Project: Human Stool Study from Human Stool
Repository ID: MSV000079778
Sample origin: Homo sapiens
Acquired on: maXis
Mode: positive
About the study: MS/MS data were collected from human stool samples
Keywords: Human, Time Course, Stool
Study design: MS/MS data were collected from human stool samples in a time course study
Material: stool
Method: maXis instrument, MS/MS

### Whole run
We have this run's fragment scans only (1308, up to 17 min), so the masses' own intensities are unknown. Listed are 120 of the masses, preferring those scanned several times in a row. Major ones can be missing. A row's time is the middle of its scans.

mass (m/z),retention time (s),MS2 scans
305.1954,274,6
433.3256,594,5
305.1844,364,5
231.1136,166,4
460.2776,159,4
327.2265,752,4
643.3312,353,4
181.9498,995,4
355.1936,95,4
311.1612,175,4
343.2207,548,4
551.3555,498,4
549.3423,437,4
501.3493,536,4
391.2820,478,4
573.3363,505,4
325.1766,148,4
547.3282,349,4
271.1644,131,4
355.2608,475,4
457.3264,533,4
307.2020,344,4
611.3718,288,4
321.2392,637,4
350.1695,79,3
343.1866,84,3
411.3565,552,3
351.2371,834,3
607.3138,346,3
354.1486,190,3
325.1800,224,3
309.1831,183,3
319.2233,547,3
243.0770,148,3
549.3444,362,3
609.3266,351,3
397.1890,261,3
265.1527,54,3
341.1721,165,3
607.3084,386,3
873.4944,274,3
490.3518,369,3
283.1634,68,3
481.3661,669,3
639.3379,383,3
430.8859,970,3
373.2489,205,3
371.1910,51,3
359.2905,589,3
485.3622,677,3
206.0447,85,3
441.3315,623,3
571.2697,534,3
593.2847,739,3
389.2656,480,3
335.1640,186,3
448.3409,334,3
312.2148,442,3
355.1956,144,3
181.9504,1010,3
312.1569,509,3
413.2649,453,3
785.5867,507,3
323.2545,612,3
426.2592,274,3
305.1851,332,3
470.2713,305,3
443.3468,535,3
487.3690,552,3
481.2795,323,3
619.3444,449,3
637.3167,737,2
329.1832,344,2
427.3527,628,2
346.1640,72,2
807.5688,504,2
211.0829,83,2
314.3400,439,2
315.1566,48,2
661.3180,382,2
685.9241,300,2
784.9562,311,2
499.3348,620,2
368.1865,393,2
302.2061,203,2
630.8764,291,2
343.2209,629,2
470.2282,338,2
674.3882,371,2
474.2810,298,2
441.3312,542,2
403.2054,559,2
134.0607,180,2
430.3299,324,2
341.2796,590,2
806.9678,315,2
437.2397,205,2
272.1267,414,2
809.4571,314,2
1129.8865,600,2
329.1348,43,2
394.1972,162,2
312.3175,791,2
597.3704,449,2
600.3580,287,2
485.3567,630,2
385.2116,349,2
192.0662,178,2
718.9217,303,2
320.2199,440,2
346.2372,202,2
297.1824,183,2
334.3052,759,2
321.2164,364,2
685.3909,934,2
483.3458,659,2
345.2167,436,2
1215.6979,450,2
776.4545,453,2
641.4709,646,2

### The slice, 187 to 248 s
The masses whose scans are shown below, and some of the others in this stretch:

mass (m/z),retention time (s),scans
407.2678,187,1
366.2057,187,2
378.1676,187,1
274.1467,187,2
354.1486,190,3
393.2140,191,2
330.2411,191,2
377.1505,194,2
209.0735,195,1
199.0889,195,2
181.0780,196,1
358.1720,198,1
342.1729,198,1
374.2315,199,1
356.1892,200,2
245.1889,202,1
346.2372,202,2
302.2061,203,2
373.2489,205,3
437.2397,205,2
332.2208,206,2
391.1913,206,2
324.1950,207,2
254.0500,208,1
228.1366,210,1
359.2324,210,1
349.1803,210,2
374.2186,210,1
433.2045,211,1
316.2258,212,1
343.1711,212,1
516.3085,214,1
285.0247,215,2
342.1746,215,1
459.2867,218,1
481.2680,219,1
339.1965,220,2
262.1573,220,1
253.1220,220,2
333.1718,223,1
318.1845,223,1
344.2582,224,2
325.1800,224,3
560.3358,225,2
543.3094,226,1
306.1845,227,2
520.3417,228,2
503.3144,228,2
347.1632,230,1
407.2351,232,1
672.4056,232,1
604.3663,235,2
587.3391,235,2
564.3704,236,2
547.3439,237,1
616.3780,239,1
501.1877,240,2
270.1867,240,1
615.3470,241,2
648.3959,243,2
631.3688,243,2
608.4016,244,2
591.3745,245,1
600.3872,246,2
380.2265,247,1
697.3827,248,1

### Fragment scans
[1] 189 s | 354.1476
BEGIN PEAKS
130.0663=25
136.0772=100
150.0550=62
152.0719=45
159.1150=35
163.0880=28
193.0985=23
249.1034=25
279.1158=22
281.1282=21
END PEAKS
Losses from the precursor: C2H5NO2 to 279.1158. No confident formula. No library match.

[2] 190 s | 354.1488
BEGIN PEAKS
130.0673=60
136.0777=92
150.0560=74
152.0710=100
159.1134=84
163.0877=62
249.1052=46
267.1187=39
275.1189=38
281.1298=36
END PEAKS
No confident formula. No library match.

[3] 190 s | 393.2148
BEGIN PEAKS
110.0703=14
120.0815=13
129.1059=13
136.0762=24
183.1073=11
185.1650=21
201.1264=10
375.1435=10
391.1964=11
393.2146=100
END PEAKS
No confident formula. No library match.

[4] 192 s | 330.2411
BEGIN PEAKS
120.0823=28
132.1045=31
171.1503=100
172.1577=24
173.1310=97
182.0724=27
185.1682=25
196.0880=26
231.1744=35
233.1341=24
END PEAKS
Best ion formula, uncertain: C21H32NO2+. Much of the strong signal is not assigned to this ion.

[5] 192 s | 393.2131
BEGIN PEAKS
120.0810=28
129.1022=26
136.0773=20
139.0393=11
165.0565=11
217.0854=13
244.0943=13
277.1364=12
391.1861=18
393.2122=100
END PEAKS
Small ions: 129.1022 C6H13N2O+, 120.0810 C8H10N+. Often a marker: 120.0810 (phenylalanine immonium); isomers are possible. No confident formula. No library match.

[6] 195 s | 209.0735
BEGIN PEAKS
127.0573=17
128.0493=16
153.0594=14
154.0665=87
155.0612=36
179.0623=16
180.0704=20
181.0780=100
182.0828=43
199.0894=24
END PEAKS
Losses from the precursor: CO to 181.0780, CH2O to 179.0623. No confident formula. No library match.

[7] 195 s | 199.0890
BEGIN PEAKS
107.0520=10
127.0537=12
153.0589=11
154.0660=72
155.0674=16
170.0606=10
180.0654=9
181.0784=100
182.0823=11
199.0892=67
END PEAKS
Losses from the precursor: H2O to 181.0784. No confident formula. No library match.

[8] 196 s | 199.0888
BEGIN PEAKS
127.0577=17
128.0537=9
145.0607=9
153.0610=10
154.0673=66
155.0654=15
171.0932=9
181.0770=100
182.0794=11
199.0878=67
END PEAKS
Losses from the precursor: CH3NO to 154.0673. Tentative formulas, best first: C9H15N2OS+, score 0.74. The first would be C9H14N2OS as [M+H]+. If C9H15N2OS+: assigned ions: 181.0770 C9H13N2S+, 171.0932 C8H15N2S+, 154.0673 C8H12NS+, 127.0577 C7H11S+. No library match.

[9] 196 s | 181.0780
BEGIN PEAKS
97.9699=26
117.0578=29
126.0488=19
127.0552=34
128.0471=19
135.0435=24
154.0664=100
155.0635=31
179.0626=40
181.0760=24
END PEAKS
Best ion formula, uncertain: C9H13N2S+.

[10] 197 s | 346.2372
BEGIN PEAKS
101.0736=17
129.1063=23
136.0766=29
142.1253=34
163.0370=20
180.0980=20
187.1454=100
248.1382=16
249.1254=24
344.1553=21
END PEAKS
Best ion formula, uncertain: C21H32NO3+. This scan alone may not settle the call. Much of the strong signal is not assigned to this ion.

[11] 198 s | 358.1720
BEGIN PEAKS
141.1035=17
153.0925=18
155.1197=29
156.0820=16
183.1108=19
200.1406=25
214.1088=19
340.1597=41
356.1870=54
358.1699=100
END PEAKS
Losses from the precursor: H2O to 340.1597. No confident formula. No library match.

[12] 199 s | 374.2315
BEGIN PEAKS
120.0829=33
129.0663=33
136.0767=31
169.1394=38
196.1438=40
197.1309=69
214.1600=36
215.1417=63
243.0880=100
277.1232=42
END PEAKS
No confident formula. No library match.

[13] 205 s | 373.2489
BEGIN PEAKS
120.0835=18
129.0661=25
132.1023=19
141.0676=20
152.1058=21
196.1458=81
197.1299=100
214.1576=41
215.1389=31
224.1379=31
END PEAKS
Tentative formulas, best first: C19H37N2O3S+, score 0.09. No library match.

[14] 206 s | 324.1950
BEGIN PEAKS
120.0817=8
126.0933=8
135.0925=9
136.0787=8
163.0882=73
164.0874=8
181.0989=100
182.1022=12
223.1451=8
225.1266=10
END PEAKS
Best ion formula, uncertain: C21H26NO2+. This scan alone may not settle the call.
Peak assignments: 181.0989: C14H13+ (loss of C7H13NO2); 223.1451: C17H19+ (loss of C4H7NO2); 225.1266: C16H17O+ (loss of C5H9NO)

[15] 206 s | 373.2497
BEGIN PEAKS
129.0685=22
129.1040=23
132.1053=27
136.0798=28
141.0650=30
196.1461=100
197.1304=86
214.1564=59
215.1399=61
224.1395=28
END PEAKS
Small ions: 129.0685 C10H9+. No confident formula. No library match.

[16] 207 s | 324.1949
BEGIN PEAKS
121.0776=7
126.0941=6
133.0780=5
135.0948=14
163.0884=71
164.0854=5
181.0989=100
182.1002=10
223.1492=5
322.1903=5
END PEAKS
Best ion formula, uncertain: C21H26NO2+. This scan alone may not settle the call.
Peak assignments: 181.0989: C14H13+ (loss of C7H13NO2)

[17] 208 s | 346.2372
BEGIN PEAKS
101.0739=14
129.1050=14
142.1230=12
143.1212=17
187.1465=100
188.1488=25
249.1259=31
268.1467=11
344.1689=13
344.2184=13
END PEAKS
Best ion formula, uncertain: C21H32NO3+. This scan alone may not settle the call.

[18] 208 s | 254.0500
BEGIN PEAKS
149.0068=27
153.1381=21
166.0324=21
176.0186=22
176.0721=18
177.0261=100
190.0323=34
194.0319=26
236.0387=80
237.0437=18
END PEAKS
Losses from the precursor: H2O to 236.0387. No confident formula. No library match.

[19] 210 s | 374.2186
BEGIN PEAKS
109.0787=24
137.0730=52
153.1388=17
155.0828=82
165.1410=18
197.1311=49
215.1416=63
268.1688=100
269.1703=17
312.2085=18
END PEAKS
No confident formula. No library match.

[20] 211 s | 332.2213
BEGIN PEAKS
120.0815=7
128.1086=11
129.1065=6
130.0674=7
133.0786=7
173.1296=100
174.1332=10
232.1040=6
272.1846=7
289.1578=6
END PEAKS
Best ion formula, uncertain: C20H30NO3+. This scan alone may not settle the call. Much of the strong signal is not assigned to this ion.

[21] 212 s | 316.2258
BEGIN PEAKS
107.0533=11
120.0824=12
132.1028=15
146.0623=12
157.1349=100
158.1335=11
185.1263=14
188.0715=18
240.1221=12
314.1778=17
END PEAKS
Best ion formula, uncertain: C20H30NO2+. Much of the strong signal is not assigned to this ion.

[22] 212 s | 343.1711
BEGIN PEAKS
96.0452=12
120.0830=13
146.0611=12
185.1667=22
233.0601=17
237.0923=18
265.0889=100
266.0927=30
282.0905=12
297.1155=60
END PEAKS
Best ion formula, uncertain: C20H24NO4+. The selected precursor is its M+1 isotope peak.

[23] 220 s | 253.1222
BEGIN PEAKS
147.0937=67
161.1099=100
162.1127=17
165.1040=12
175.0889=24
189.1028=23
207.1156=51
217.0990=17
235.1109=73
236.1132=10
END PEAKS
Losses from the precursor: H2O to 235.1109. No confident formula. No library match.

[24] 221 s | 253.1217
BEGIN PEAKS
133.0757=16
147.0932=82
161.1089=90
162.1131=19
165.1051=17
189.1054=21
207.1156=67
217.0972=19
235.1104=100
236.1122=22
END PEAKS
Losses from the precursor: H2O to 235.1104, CH2O2 to 207.1156, CH2O2 + H2O to 189.1054. Tentative formulas, best first: C9H21N2O4S+, score 0.24. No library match.

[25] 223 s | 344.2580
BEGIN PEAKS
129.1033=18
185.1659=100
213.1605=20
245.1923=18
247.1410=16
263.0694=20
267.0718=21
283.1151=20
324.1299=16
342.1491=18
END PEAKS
Best ion formula, uncertain: C22H34NO2+. This scan alone may not settle the call. Much of the strong signal is not assigned to this ion.

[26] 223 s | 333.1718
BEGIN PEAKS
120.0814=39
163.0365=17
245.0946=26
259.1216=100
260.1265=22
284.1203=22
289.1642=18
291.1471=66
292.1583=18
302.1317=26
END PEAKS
No confident formula. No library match.

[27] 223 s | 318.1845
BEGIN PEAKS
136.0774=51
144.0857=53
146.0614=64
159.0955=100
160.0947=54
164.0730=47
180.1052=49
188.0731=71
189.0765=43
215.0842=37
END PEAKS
No confident formula. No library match.

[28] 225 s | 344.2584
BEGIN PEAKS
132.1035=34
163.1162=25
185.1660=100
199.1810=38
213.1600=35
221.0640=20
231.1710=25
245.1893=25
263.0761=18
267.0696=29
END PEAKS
Best ion formula, uncertain: C22H34NO2+. This scan alone may not settle the call. Much of the strong signal is not assigned to this ion.

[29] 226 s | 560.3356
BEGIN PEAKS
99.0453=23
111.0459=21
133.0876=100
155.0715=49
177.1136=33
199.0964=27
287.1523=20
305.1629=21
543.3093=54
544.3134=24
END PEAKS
Losses from the precursor: NH3 to 543.3093. No confident formula. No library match.

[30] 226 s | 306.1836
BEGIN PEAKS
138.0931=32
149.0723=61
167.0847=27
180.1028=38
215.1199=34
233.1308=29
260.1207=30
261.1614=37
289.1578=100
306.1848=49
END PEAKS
Losses from the precursor: NH3 to 289.1578, CH3NO to 261.1614, C3H9NO2 to 215.1199. No confident formula. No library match.

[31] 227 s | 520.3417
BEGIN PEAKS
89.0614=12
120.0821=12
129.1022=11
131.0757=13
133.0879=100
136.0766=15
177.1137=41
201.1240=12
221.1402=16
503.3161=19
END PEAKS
Losses from the precursor: NH3 to 503.3161. Small ions: 129.1022 C6H13N2O+. No confident formula. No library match.

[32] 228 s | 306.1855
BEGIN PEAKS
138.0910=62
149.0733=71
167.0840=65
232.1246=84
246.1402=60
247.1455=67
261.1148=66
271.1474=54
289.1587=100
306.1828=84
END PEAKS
Losses from the precursor: NH3 to 289.1587, H2O + NH3 to 271.1474. No confident formula. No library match.

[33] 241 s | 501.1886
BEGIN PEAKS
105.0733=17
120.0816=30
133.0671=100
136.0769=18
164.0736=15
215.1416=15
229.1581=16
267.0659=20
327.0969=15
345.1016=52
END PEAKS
No confident formula. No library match.

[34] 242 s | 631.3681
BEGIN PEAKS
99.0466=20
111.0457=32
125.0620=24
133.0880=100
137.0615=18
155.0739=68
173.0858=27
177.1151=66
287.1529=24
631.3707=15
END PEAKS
No confident formula. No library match.

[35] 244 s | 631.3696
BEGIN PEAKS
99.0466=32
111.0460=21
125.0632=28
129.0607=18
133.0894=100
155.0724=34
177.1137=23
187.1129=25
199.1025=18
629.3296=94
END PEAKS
No confident formula. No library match.

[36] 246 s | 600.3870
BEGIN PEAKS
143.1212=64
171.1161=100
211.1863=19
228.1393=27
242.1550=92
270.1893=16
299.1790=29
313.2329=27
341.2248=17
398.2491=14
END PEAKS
Small ions: 171.1161 C13H15+. No confident formula. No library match.

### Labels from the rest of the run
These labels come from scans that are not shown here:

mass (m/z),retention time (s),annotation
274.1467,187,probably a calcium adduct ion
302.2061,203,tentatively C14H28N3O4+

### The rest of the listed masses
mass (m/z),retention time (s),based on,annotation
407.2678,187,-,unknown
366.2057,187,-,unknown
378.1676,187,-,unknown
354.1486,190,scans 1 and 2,unknown
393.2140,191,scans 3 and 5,unknown
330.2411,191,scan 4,tentatively C21H32NO2+ (the spectrum may be mixed)
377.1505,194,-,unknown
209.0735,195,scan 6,unknown
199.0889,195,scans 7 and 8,unknown
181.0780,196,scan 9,tentatively C9H13N2S+
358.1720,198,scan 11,unknown
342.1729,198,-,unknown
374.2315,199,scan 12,unknown
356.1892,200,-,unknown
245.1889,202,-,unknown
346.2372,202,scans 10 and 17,tentatively C21H32NO3+ (the spectrum may be mixed)
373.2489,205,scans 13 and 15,unknown
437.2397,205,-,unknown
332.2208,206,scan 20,tentatively C20H30NO3+ (the spectrum may be mixed)
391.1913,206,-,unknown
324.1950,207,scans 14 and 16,tentatively C21H26NO2+
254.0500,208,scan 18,unknown
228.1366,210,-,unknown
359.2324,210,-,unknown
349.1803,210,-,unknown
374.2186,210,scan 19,unknown
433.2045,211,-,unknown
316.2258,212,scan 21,tentatively C20H30NO2+ (the spectrum may be mixed)
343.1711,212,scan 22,perhaps an isotope peak of C20H24NO4+
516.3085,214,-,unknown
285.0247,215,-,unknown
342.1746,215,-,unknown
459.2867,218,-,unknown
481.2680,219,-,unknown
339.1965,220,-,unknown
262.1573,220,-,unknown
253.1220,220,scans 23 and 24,unknown
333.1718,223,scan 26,unknown
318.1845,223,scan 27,unknown
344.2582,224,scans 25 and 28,tentatively C22H34NO2+ (the spectrum may be mixed)
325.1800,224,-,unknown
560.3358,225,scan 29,unknown
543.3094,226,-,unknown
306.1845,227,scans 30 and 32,unknown
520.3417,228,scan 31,unknown
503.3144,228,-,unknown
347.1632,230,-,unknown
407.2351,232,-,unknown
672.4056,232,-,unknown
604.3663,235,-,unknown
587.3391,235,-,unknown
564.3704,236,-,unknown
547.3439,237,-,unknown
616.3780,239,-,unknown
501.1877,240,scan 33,unknown
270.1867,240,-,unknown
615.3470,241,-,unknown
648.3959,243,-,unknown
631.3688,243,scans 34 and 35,unknown
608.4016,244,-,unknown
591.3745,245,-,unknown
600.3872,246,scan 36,unknown
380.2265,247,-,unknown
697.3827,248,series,"probably an ethoxylated polymer, one of a series 44.026 Da apart in neutral mass"